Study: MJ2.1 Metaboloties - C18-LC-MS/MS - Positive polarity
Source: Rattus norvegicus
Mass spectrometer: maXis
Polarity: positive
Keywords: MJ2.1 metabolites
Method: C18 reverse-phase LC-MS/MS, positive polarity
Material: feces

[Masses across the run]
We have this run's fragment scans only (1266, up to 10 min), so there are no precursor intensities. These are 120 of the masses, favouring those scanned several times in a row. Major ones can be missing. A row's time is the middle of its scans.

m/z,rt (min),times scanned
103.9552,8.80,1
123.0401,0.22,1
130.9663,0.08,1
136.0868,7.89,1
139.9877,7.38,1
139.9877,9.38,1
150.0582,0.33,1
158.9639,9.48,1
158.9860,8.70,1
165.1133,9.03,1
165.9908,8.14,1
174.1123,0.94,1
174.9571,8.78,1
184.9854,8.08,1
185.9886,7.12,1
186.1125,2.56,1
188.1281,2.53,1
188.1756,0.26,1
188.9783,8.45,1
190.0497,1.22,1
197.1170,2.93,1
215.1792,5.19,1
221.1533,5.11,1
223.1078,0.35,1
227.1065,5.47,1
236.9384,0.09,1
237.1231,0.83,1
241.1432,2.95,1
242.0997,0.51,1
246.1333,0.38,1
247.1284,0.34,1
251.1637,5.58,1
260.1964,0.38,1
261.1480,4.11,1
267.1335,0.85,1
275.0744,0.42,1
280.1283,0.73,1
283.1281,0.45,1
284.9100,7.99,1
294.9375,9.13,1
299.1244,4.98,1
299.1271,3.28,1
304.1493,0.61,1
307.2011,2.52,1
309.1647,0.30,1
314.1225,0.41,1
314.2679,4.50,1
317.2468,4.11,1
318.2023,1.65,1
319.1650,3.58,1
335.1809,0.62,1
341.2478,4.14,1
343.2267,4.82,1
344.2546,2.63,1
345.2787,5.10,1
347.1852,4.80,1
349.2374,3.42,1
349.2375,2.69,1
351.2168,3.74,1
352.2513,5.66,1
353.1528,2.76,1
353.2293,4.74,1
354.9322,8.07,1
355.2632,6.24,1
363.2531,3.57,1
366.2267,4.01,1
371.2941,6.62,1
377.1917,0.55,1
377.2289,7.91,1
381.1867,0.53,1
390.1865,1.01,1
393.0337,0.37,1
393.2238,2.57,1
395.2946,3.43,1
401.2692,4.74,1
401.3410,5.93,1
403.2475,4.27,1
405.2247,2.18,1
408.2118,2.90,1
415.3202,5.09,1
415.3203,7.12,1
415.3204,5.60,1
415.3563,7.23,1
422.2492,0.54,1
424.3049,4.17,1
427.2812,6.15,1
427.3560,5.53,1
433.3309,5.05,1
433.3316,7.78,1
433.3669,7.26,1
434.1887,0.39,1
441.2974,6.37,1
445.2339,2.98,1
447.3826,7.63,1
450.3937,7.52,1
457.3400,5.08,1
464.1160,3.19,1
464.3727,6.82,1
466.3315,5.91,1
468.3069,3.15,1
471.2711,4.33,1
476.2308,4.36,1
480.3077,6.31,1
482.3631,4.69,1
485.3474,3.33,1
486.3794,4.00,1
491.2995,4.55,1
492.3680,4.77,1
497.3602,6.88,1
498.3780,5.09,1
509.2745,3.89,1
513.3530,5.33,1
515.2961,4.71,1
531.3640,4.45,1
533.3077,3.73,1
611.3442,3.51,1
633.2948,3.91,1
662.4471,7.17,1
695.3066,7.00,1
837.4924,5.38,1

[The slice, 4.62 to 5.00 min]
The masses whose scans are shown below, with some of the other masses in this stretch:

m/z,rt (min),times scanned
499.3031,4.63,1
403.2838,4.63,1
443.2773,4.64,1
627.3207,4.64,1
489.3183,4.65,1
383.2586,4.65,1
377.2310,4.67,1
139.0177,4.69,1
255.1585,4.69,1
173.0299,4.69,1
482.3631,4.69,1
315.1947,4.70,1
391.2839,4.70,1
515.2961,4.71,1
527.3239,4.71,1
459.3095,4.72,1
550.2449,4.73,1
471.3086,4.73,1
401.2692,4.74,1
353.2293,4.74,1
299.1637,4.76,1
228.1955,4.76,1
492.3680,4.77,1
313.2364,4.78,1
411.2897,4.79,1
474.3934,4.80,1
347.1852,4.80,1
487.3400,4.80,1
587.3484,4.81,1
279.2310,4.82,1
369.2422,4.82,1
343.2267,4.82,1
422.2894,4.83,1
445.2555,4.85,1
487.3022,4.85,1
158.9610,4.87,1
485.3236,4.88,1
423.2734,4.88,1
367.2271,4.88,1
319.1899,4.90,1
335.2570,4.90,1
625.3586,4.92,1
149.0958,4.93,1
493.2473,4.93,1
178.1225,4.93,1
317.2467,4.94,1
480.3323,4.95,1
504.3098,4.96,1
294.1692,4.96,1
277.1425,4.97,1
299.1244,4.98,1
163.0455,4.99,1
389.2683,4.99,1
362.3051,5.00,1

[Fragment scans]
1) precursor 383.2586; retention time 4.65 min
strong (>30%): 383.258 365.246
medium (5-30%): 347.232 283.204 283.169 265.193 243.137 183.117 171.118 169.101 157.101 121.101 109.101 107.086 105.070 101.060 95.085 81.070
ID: Best ion formula, uncertain: C25H35O3+. Confidence 0.80.
Assigned peaks: m/z 81.070 C6H9+; m/z 95.085 C7H11+; m/z 101.060 C5H9O2+; m/z 105.070 C8H9+; m/z 107.086 C8H11+; m/z 109.101 C8H13+; m/z 121.101 C9H13+; m/z 157.101 C12H13+; m/z 169.101 C13H13+; m/z 171.118 C13H15+; m/z 183.117 C14H15+; m/z 243.137 C16H19O2+; m/z 283.169 C19H23O2+; m/z 365.246 C25H33O2+ (loss of H2O); m/z 383.258 C25H35O3+ (precursor)

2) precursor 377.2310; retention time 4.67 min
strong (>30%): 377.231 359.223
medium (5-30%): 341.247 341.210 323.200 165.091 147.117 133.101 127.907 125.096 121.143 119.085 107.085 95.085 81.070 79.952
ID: Best ion formula, uncertain: C22H33O5+. Confidence 0.75.
Assigned peaks: m/z 81.070 C6H9+; m/z 95.085 C7H11+; m/z 107.085 C8H11+; m/z 119.085 C9H11+; m/z 125.096 C8H13O+; m/z 133.101 C10H13+; m/z 147.117 C11H15+; m/z 165.091 C10H13O2+; m/z 323.200 C22H27O2+ (loss of 3 H2O); m/z 341.210 C22H29O3+ (loss of 2 H2O); m/z 359.223 C22H31O4+ (loss of H2O); m/z 377.231 C22H33O5+ (precursor)

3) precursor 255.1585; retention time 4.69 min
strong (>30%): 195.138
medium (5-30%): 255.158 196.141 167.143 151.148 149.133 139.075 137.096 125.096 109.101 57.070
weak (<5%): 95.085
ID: Ion C14H23O4+, likely [M+H]+ of C14H22O4; structure open. Confidence 0.91.
Assigned peaks: m/z 57.070 C4H9+; m/z 95.085 C7H11+; m/z 109.101 C8H13+; m/z 125.096 C8H13O+; m/z 137.096 C9H13O+; m/z 139.075 C8H11O2+; m/z 149.133 C11H17+; m/z 151.148 C11H19+; m/z 167.143 C11H19O+ (loss of C3H4O3); m/z 195.138 C12H19O2+ (loss of C2H4O2); m/z 255.158 C14H23O4+ (precursor)

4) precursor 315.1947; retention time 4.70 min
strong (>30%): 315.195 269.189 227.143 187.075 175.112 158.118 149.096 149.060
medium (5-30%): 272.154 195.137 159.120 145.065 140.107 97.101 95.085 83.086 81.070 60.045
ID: The ion is C20H27O3+. Confidence 0.99.
Chance of each structure for C20H26O3 [M+H]+: CC(C)c1cc2c(cc1O)C13CCCC(C)(COC1=O)C3CC2, p=0.09; CC(C)c1cc2c(cc1O)C1(C)CCCC3(C)C(=O)OC(C2)C31, p=0.05; CC(C)c1ccc2c(c1)C1(O)C(=O)OC13C(C)(C)CCCC23C, p=0.03; not listed, p=0.83
Assigned peaks: m/z 81.070 C6H9+; m/z 83.086 C6H11+; m/z 95.085 C7H11+; m/z 97.101 C7H13+; m/z 145.065 C10H9O+; m/z 149.060 C9H9O2+; m/z 149.096 C10H13O+; m/z 175.112 C12H15O+; m/z 187.075 C12H11O2+; m/z 195.137 C12H19O2+; m/z 227.143 C16H19O+ (loss of C4H8O2); m/z 269.189 C19H25O+ (loss of CH2O2); m/z 315.195 C20H27O3+ (precursor)

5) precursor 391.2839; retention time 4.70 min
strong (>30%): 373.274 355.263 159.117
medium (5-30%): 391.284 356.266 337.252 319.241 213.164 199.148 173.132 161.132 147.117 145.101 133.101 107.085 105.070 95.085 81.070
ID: Ion C24H39O4+, likely [M+H]+ of C24H38O4; structure open. Confidence 0.81. Likely class: Steroids and steroid derivatives.
Chance of each structure for C24H38O4 [M+H]+: CC(CCC(=O)O)C1CCC2C3CC(=O)C4CC(O)CCC4(C)C3CCC12C, p=0.09; 3beta,7beta-Dihydroxychol-5-en-24-oic Acid, CC(CCC(=O)O)C1CCC2C3C(O)C=C4CC(O)CCC4(C)C3CCC12C, p=0.05; not listed, p=0.86
Assigned peaks: m/z 81.070 C6H9+; m/z 95.085 C7H11+; m/z 105.070 C8H9+; m/z 107.085 C8H11+; m/z 133.101 C10H13+; m/z 145.101 C11H13+; m/z 147.117 C11H15+; m/z 159.117 C12H15+; m/z 161.132 C12H17+; m/z 173.132 C13H17+; m/z 199.148 C15H19+; m/z 213.164 C16H21+; m/z 319.241 C24H31+; m/z 337.252 C24H33O+ (loss of 3 H2O); m/z 355.263 C24H35O2+ (loss of 2 H2O); m/z 373.274 C24H37O3+ (loss of H2O); m/z 391.284 C24H39O4+ (precursor)

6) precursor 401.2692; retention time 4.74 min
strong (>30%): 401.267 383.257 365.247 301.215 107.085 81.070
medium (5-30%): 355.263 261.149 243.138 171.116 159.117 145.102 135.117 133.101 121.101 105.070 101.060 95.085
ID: The ion is C25H37O4+. Confidence 0.99.
Assigned peaks: m/z 81.070 C6H9+; m/z 95.085 C7H11+; m/z 101.060 C5H9O2+; m/z 105.070 C8H9+; m/z 107.085 C8H11+; m/z 121.101 C9H13+; m/z 133.101 C10H13+; m/z 135.117 C10H15+; m/z 145.102 C11H13+; m/z 159.117 C12H15+; m/z 243.138 C16H19O2+; m/z 261.149 C16H21O3+; m/z 301.215 C20H29O2+; m/z 355.263 C24H35O2+ (loss of CH2O2); m/z 365.247 C25H33O2+ (loss of 2 H2O); m/z 383.257 C25H35O3+ (loss of H2O); m/z 401.267 C25H37O4+ (precursor)

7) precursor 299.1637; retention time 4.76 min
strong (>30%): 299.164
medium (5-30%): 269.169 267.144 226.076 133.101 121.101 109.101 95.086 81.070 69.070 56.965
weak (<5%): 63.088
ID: The ion is C19H23O3+. Confidence 0.92.
Assigned peaks: m/z 69.070 C5H9+; m/z 81.070 C6H9+; m/z 95.086 C7H11+; m/z 109.101 C8H13+; m/z 121.101 C9H13+; m/z 133.101 C10H13+; m/z 299.164 C19H23O3+ (precursor)

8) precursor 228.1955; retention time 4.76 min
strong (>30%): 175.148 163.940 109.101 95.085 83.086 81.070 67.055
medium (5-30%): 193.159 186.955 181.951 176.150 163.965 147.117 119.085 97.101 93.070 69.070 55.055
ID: The ion is C13H26NO2+. Confidence 1.00.
Assigned peaks: m/z 55.055 C4H7+; m/z 67.055 C5H7+; m/z 69.070 C5H9+; m/z 81.070 C6H9+; m/z 83.086 C6H11+; m/z 93.070 C7H9+; m/z 95.085 C7H11+; m/z 97.101 C7H13+; m/z 109.101 C8H13+; m/z 119.085 C9H11+; m/z 147.117 C11H15+; m/z 175.148 C13H19+ (loss of 2 H2O + NH3); m/z 193.159 C13H21O+ (loss of H2O + NH3)

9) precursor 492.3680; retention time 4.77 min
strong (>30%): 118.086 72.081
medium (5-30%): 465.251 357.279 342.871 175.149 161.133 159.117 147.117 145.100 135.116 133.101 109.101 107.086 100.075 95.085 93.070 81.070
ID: Best ion formula, uncertain: C29H50NO5+. Confidence 0.88.
Assigned peaks: m/z 72.081 C4H10N+; m/z 81.070 C6H9+; m/z 93.070 C7H9+; m/z 95.085 C7H11+; m/z 100.075 C5H10NO+; m/z 107.086 C8H11+; m/z 109.101 C8H13+; m/z 118.086 C5H12NO2+; m/z 133.101 C10H13+; m/z 135.116 C10H15+; m/z 147.117 C11H15+; m/z 159.117 C12H15+; m/z 161.133 C12H17+; m/z 175.149 C13H19+; m/z 357.279 C24H37O2+

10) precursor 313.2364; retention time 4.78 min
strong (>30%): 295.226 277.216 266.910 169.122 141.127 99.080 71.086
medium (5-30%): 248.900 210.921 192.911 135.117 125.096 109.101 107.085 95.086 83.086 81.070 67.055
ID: Best ion formula, uncertain: C18H33O4+. Confidence 0.72.
Chance of each structure for C18H32O4 [M+H]+: CCCCCC(=O)CCCC(=O)CCCCCCCC(=O)O (in silico), p=0.09; not listed, p=0.91
Assigned peaks: m/z 67.055 C5H7+; m/z 71.086 C5H11+; m/z 81.070 C6H9+; m/z 83.086 C6H11+; m/z 95.086 C7H11+; m/z 99.080 C6H11O+; m/z 107.085 C8H11+; m/z 109.101 C8H13+; m/z 125.096 C8H13O+; m/z 135.117 C10H15+; m/z 141.127 C9H17O+; m/z 169.122 C10H17O2+; m/z 277.216 C18H29O2+ (loss of 2 H2O); m/z 295.226 C18H31O3+ (loss of H2O)

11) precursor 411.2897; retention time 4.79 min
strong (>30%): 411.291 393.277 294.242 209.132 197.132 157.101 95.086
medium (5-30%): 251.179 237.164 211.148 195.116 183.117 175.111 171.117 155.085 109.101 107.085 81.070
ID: The ion is C27H39O3+. Confidence 0.96.
Assigned peaks: m/z 81.070 C6H9+; m/z 95.086 C7H11+; m/z 107.085 C8H11+; m/z 109.101 C8H13+; m/z 155.085 C12H11+; m/z 157.101 C12H13+; m/z 171.117 C13H15+; m/z 175.111 C12H15O+; m/z 183.117 C14H15+; m/z 195.116 C15H15+; m/z 197.132 C15H17+; m/z 209.132 C16H17+; m/z 211.148 C16H19+; m/z 237.164 C18H21+; m/z 251.179 C19H23+; m/z 411.291 C27H39O3+ (precursor)

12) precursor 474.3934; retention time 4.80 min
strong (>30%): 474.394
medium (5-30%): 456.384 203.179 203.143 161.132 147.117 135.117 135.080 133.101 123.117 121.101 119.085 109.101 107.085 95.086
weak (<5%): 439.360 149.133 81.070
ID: The ion is C30H52NO3+. Confidence 1.00.
Assigned peaks: m/z 81.070 C6H9+; m/z 95.086 C7H11+; m/z 107.085 C8H11+; m/z 109.101 C8H13+; m/z 119.085 C9H11+; m/z 121.101 C9H13+; m/z 123.117 C9H15+; m/z 133.101 C10H13+; m/z 135.080 C9H11O+; m/z 135.117 C10H15+; m/z 147.117 C11H15+; m/z 149.133 C11H17+; m/z 161.132 C12H17+; m/z 203.143 C14H19O+; m/z 203.179 C15H23+; m/z 456.384 C30H50NO2+ (loss of H2O); m/z 474.394 C30H52NO3+ (precursor)

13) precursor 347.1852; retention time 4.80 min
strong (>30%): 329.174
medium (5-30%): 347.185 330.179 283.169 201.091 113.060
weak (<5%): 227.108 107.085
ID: Ion C20H27O5+, likely [M+H]+ of C20H26O5; structure open. Confidence 0.96. Likely class: Prenol lipids.
Assigned peaks: m/z 107.085 C8H11+; m/z 113.060 C6H9O2+; m/z 201.091 C13H13O2+; m/z 283.169 C19H23O2+ (loss of CH2O2 + H2O); m/z 329.174 C20H25O4+ (loss of H2O); m/z 347.185 C20H27O5+ (precursor)

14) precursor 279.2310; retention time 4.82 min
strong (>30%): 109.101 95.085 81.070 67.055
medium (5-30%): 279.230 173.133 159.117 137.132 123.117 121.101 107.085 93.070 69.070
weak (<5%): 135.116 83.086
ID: The ion is C18H31O2+. Confidence 1.00.
Assigned peaks: m/z 67.055 C5H7+; m/z 69.070 C5H9+; m/z 81.070 C6H9+; m/z 83.086 C6H11+; m/z 93.070 C7H9+; m/z 95.085 C7H11+; m/z 107.085 C8H11+; m/z 109.101 C8H13+; m/z 121.101 C9H13+; m/z 123.117 C9H15+; m/z 135.116 C10H15+; m/z 137.132 C10H17+; m/z 279.230 C18H31O2+ (precursor)

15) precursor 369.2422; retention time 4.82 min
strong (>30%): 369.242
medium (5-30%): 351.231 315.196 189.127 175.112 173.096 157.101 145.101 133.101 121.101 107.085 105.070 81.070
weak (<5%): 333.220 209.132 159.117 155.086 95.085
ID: The ion is C24H33O3+. Confidence 1.00. Likely class: Steroids and steroid derivatives.
Assigned peaks: m/z 81.070 C6H9+; m/z 95.085 C7H11+; m/z 105.070 C8H9+; m/z 107.085 C8H11+; m/z 121.101 C9H13+; m/z 133.101 C10H13+; m/z 145.101 C11H13+; m/z 155.086 C12H11+; m/z 157.101 C12H13+; m/z 159.117 C12H15+; m/z 173.096 C12H13O+; m/z 175.112 C12H15O+; m/z 189.127 C13H17O+; m/z 209.132 C16H17+; m/z 315.196 C20H27O3+ (loss of C4H6); m/z 333.220 C24H29O+ (loss of 2 H2O); m/z 351.231 C24H31O2+ (loss of H2O); m/z 369.242 C24H33O3+ (precursor)

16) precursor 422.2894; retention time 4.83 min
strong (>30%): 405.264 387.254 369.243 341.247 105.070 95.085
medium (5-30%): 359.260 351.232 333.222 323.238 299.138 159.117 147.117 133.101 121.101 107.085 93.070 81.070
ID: Ion C24H40NO5+, likely [M+NH4]+ of C24H36O5; structure open. Confidence 0.96.
Assigned peaks: m/z 81.070 C6H9+; m/z 93.070 C7H9+; m/z 95.085 C7H11+; m/z 105.070 C8H9+; m/z 107.085 C8H11+; m/z 121.101 C9H13+; m/z 133.101 C10H13+; m/z 147.117 C11H15+; m/z 159.117 C12H15+; m/z 333.222 C24H29O+; m/z 341.247 C23H33O2+; m/z 351.232 C24H31O2+; m/z 369.243 C24H33O3+ (loss of 2 H2O + NH3); m/z 387.254 C24H35O4+ (loss of H2O + NH3); m/z 405.264 C24H37O5+ (loss of NH3)

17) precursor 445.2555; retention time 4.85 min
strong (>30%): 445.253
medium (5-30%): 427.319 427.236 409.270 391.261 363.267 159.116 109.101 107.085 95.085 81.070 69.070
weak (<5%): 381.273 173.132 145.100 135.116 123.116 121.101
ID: Low-mass fragments fit 173.132 C13H17+, 159.116 C12H15+, 135.116 C10H15+, 123.116 C9H15+, 121.101 C9H13+, 109.101 C8H13+, 107.085 C8H11+, 95.085 C7H11+, 81.070 C6H9+, 69.070 C5H9+.

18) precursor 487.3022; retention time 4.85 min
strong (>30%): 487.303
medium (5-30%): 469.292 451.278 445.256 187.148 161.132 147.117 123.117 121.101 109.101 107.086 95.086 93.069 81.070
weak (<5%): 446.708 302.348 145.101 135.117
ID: Best ion formula, uncertain: C27H44NaO6+. Confidence 0.70.
Chance of each structure for C27H44O6 [M+Na]+: Ecdysone, CC(C(O)CCC(C)(C)O)C1CCC2(O)C3=CC(=O)C4CC(O)C(O)CC4(C)C3CCC12C, p=0.33; 2-Deoxy-20-hydroxyecdysone, CC(C)(O)CCC(O)C(C)(O)C1CCC2(O)C3=CC(=O)C4CC(O)CCC4(C)C3CCC12C, p=0.04; not listed, p=0.63
Assigned peaks: m/z 81.070 C6H9+; m/z 93.069 C7H9+; m/z 95.086 C7H11+; m/z 107.086 C8H11+; m/z 109.101 C8H13+; m/z 121.101 C9H13+; m/z 123.117 C9H15+; m/z 135.117 C10H15+; m/z 145.101 C11H13+; m/z 147.117 C11H15+; m/z 161.132 C12H17+; m/z 187.148 C14H19+; m/z 445.256 C24H38NaO6+ (loss of C3H6); m/z 469.292 C27H42NaO5+ (loss of H2O); m/z 487.303 C27H44NaO6+ (precursor)

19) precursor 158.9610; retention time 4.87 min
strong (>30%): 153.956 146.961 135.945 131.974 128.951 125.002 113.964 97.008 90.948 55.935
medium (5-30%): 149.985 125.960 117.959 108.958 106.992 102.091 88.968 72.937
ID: Reads as inorganic or metal-containing ion. Confidence 0.80.

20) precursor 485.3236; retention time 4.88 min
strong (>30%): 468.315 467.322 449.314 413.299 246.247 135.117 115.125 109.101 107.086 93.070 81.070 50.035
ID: Best ion formula, uncertain: C28H46NaO5+. Another ion of the same compound would help confirm this.

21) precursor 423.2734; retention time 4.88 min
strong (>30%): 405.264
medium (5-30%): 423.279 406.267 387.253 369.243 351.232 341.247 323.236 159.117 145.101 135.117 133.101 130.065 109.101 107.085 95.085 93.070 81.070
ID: Ion C24H39O6+, likely [M+H]+ of C24H38O6; structure open. Confidence 0.94.
Assigned peaks: m/z 81.070 C6H9+; m/z 93.070 C7H9+; m/z 95.085 C7H11+; m/z 107.085 C8H11+; m/z 109.101 C8H13+; m/z 133.101 C10H13+; m/z 135.117 C10H15+; m/z 145.101 C11H13+; m/z 159.117 C12H15+; m/z 323.236 C23H31O+; m/z 341.247 C23H33O2+; m/z 351.232 C24H31O2+; m/z 369.243 C24H33O3+ (loss of 3 H2O); m/z 387.253 C24H35O4+ (loss of 2 H2O); m/z 405.264 C24H37O5+ (loss of H2O); m/z 423.279 C24H39O6+ (precursor)

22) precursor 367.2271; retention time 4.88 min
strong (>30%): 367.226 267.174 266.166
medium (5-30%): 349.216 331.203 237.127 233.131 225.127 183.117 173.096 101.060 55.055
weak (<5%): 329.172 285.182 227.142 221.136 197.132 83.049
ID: Best ion formula, uncertain: C24H31O3+. Confidence 0.78.
Assigned peaks: m/z 55.055 C4H7+; m/z 83.049 C5H7O+; m/z 101.060 C5H9O2+; m/z 173.096 C12H13O+; m/z 183.117 C14H15+; m/z 197.132 C15H17+; m/z 225.127 C16H17O+; m/z 227.142 C16H19O+; m/z 237.127 C17H17O+; m/z 266.166 C19H22O+•; m/z 267.174 C19H23O+; m/z 349.216 C24H29O2+ (loss of H2O); m/z 367.226 C24H31O3+ (precursor)

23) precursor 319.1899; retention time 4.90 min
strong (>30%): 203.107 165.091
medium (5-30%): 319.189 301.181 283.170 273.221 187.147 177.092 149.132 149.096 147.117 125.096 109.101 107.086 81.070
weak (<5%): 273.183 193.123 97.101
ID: The ion is C19H27O4+. Confidence 1.00.
Assigned peaks: m/z 81.070 C6H9+; m/z 97.101 C7H13+; m/z 107.086 C8H11+; m/z 109.101 C8H13+; m/z 125.096 C8H13O+; m/z 147.117 C11H15+; m/z 149.096 C10H13O+; m/z 149.132 C11H17+; m/z 165.091 C10H13O2+; m/z 177.092 C11H13O2+; m/z 187.147 C14H19+; m/z 193.123 C12H17O2+; m/z 203.107 C13H15O2+; m/z 283.170 C19H23O2+ (loss of 2 H2O); m/z 301.181 C19H25O3+ (loss of H2O); m/z 319.189 C19H27O4+ (precursor)

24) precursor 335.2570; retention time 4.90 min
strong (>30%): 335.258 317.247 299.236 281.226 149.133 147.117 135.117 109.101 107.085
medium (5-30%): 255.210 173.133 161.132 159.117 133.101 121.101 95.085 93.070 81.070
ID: C21H34O3, [M+H]+: 11-Keto-pregnanediol or an isomer (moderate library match). CC(O)C1CCC2C3CCC4CC(O)CCC4(C)C3C(=O)CC12C.
Assigned peaks: m/z 95.085 C7H11+; m/z 107.085 C8H11+; m/z 109.101 C8H13+; m/z 121.101 C9H13+; m/z 133.101 C10H13+; m/z 135.117 C10H15+; m/z 147.117 C11H15+; m/z 149.133 C11H17+; m/z 159.117 C12H15+; m/z 161.132 C12H17+; m/z 173.133 C13H17+; m/z 255.210 C19H27+; m/z 281.226 C21H29+ (loss of 3 H2O); m/z 299.236 C21H31O+ (loss of 2 H2O); m/z 317.247 C21H33O2+ (loss of H2O); m/z 335.258 C21H35O3+ (precursor)

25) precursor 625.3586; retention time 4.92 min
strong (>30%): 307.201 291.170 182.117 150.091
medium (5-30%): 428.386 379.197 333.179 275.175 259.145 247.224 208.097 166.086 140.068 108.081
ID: Best ion formula, uncertain: C34H49N4O7+. Confidence 0.69.
Assigned peaks: m/z 108.081 C7H10N+; m/z 150.091 C9H12NO+; m/z 166.086 C9H12NO2+; m/z 182.117 C10H16NO2+; m/z 208.097 C11H14NO3+; m/z 275.175 C16H23N2O2+; m/z 291.170 C16H23N2O3+; m/z 307.201 C17H27N2O3+; m/z 379.197 C18H27N4O5+

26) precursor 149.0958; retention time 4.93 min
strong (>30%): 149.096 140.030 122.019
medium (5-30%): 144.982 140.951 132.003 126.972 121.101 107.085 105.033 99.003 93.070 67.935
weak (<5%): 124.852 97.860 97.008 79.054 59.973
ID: The ion is C10H13O+.

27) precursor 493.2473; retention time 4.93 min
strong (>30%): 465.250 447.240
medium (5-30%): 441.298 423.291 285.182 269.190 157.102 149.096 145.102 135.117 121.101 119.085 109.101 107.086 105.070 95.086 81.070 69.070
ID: Low-mass fragments fit 157.102 C12H13+, 145.102 C11H13+, 135.117 C10H15+, 121.101 C9H13+, 119.085 C9H11+, 109.101 C8H13+, 107.086 C8H11+, 105.070 C8H9+, 95.086 C7H11+, 81.070 C6H9+, 69.070 C5H9+.

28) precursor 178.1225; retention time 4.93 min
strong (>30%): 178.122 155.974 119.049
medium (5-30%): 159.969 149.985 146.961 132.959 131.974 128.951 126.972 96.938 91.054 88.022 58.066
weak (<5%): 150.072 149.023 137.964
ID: The ion is C11H16NO+.

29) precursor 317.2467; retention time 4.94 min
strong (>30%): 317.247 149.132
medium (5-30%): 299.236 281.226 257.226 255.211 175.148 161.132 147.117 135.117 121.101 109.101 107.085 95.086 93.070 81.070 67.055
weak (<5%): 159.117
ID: Appears at about the same time as scan 24, and the two masses fit one molecule, C21H34O3, as [M+H]+ there and [M+H-H2O]+ here. The ion is then C21H33O2+.
Assigned peaks: m/z 67.055 C5H7+; m/z 81.070 C6H9+; m/z 93.070 C7H9+; m/z 95.086 C7H11+; m/z 107.085 C8H11+; m/z 109.101 C8H13+; m/z 121.101 C9H13+; m/z 135.117 C10H15+; m/z 147.117 C11H15+; m/z 149.132 C11H17+; m/z 159.117 C12H15+; m/z 161.132 C12H17+; m/z 175.148 C13H19+; m/z 255.211 C19H27+ (loss of C2H6O2); m/z 257.226 C19H29+ (loss of C2H4O2); m/z 281.226 C21H29+ (loss of 2 H2O); m/z 299.236 C21H31O+ (loss of H2O); m/z 317.247 C21H33O2+ (precursor)

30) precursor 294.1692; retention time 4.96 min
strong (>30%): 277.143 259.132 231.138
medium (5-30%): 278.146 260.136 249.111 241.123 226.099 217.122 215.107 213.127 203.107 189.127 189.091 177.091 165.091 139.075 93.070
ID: Ion C16H24NO4+, likely [M+NH4]+ of C16H20O4; structure open. Confidence 0.98.
Chance of each structure for C16H20O4 [M+NH4]+: CC1=C(C)C(=O)C(CCC2(C)CCC(=O)O2)=C(C)C1=O, p=0.24; CC(=CCC1=C(C)C(=O)C(C)=C(C)C1=O)CCC(=O)O, p=0.16; not listed, p=0.60
Assigned peaks: m/z 93.070 C7H9+; m/z 139.075 C8H11O2+; m/z 165.091 C10H13O2+; m/z 177.091 C11H13O2+; m/z 189.091 C12H13O2+; m/z 189.127 C13H17O+; m/z 203.107 C13H15O2+ (loss of C3H9NO2); m/z 213.127 C15H17O+; m/z 215.107 C14H15O2+; m/z 217.122 C14H17O2+ (loss of C2H7NO2); m/z 231.138 C15H19O2+ (loss of CH5NO2); m/z 241.123 C16H17O2+ (loss of 2 H2O + NH3); m/z 249.111 C14H17O4+ (loss of C2H7N); m/z 259.132 C16H19O3+ (loss of H2O + NH3); m/z 277.143 C16H21O4+ (loss of NH3)

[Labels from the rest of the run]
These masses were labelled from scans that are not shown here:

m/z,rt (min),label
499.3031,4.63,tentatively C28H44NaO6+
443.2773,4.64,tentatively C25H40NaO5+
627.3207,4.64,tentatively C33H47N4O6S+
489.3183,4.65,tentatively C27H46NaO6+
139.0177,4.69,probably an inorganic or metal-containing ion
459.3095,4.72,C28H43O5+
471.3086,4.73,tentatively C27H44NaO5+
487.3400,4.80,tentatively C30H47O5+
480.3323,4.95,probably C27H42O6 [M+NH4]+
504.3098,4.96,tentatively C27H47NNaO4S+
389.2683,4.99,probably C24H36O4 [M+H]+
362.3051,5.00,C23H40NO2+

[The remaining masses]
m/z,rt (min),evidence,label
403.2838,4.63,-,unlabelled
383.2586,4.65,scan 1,tentatively C25H35O3+
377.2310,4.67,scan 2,tentatively C22H33O5+
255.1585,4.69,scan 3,probably C14H22O4 [M+H]+
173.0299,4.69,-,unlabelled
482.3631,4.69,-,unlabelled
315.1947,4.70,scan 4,C20H27O3+
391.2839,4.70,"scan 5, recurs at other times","probably C24H38O4 [M+H]+ (perhaps background, or a peak's tail)"
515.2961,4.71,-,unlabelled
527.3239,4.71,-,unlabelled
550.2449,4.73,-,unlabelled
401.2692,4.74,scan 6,C25H37O4+
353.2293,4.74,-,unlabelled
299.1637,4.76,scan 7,C19H23O3+
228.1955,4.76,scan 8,C13H26NO2+
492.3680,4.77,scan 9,tentatively C29H50NO5+
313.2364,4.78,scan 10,tentatively C18H33O4+
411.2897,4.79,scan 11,C27H39O3+
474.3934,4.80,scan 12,C30H52NO3+
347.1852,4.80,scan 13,probably C20H26O5 [M+H]+
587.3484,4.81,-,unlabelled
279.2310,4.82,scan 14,C18H31O2+
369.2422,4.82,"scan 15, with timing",probably [M+H-2H2O]+ of the molecule that gives 422.2894 (C24H36O5)
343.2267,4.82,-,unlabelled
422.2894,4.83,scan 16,probably C24H36O5 [M+NH4]+
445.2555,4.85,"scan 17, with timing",probably [M+Na]+ of the molecule that gives 423.2734 (C24H38O6)
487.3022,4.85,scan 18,tentatively C27H44NaO6+
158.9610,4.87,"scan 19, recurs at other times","probably an inorganic or metal-containing ion (perhaps background, or a peak's tail)"
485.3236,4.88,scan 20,tentatively C28H46NaO5+
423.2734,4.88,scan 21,probably C24H38O6 [M+H]+
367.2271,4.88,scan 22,tentatively C24H31O3+
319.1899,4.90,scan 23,C19H27O4+
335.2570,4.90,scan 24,"tentatively 11-Keto-pregnanediol or an isomer, C21H34O3 [M+H]+"
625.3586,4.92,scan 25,tentatively C34H49N4O7+
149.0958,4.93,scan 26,probably C10H13O+
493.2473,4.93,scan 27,unlabelled
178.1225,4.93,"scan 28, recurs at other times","probably C11H16NO+ (perhaps background, or a peak's tail)"
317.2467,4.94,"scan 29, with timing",probably [M+H-H2O]+ of the molecule that gives 335.2570 (tentatively 11-Keto-pregnanediol or an isomer)
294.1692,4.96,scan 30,probably C16H20O4 [M+NH4]+
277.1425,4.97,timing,probably [M+H]+ of the molecule that gives 294.1692 (C16H20O4)
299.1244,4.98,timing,probably [M+Na]+ of the molecule that gives 294.1692 (C16H20O4)
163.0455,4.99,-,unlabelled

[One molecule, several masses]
- At 4.83 min, 2 masses probably come from one molecule, C24H36O5: 422.2894 [M+NH4]+ and 369.2422 [M+H-2H2O]+.
- At 4.88 min, 2 masses probably come from one molecule, C24H38O6: 423.2734 [M+H]+ and 445.2555 [M+Na]+.
- At 4.90 min, 2 masses probably come from one molecule, tentatively 11-Keto-pregnanediol or an isomer (C21H34O3): 335.2570 [M+H]+ and 317.2467 [M+H-H2O]+.
- At 4.96 min, 3 masses probably come from one molecule, C16H20O4: 294.1692 [M+NH4]+, 277.1425 [M+H]+ and 299.1244 [M+Na]+.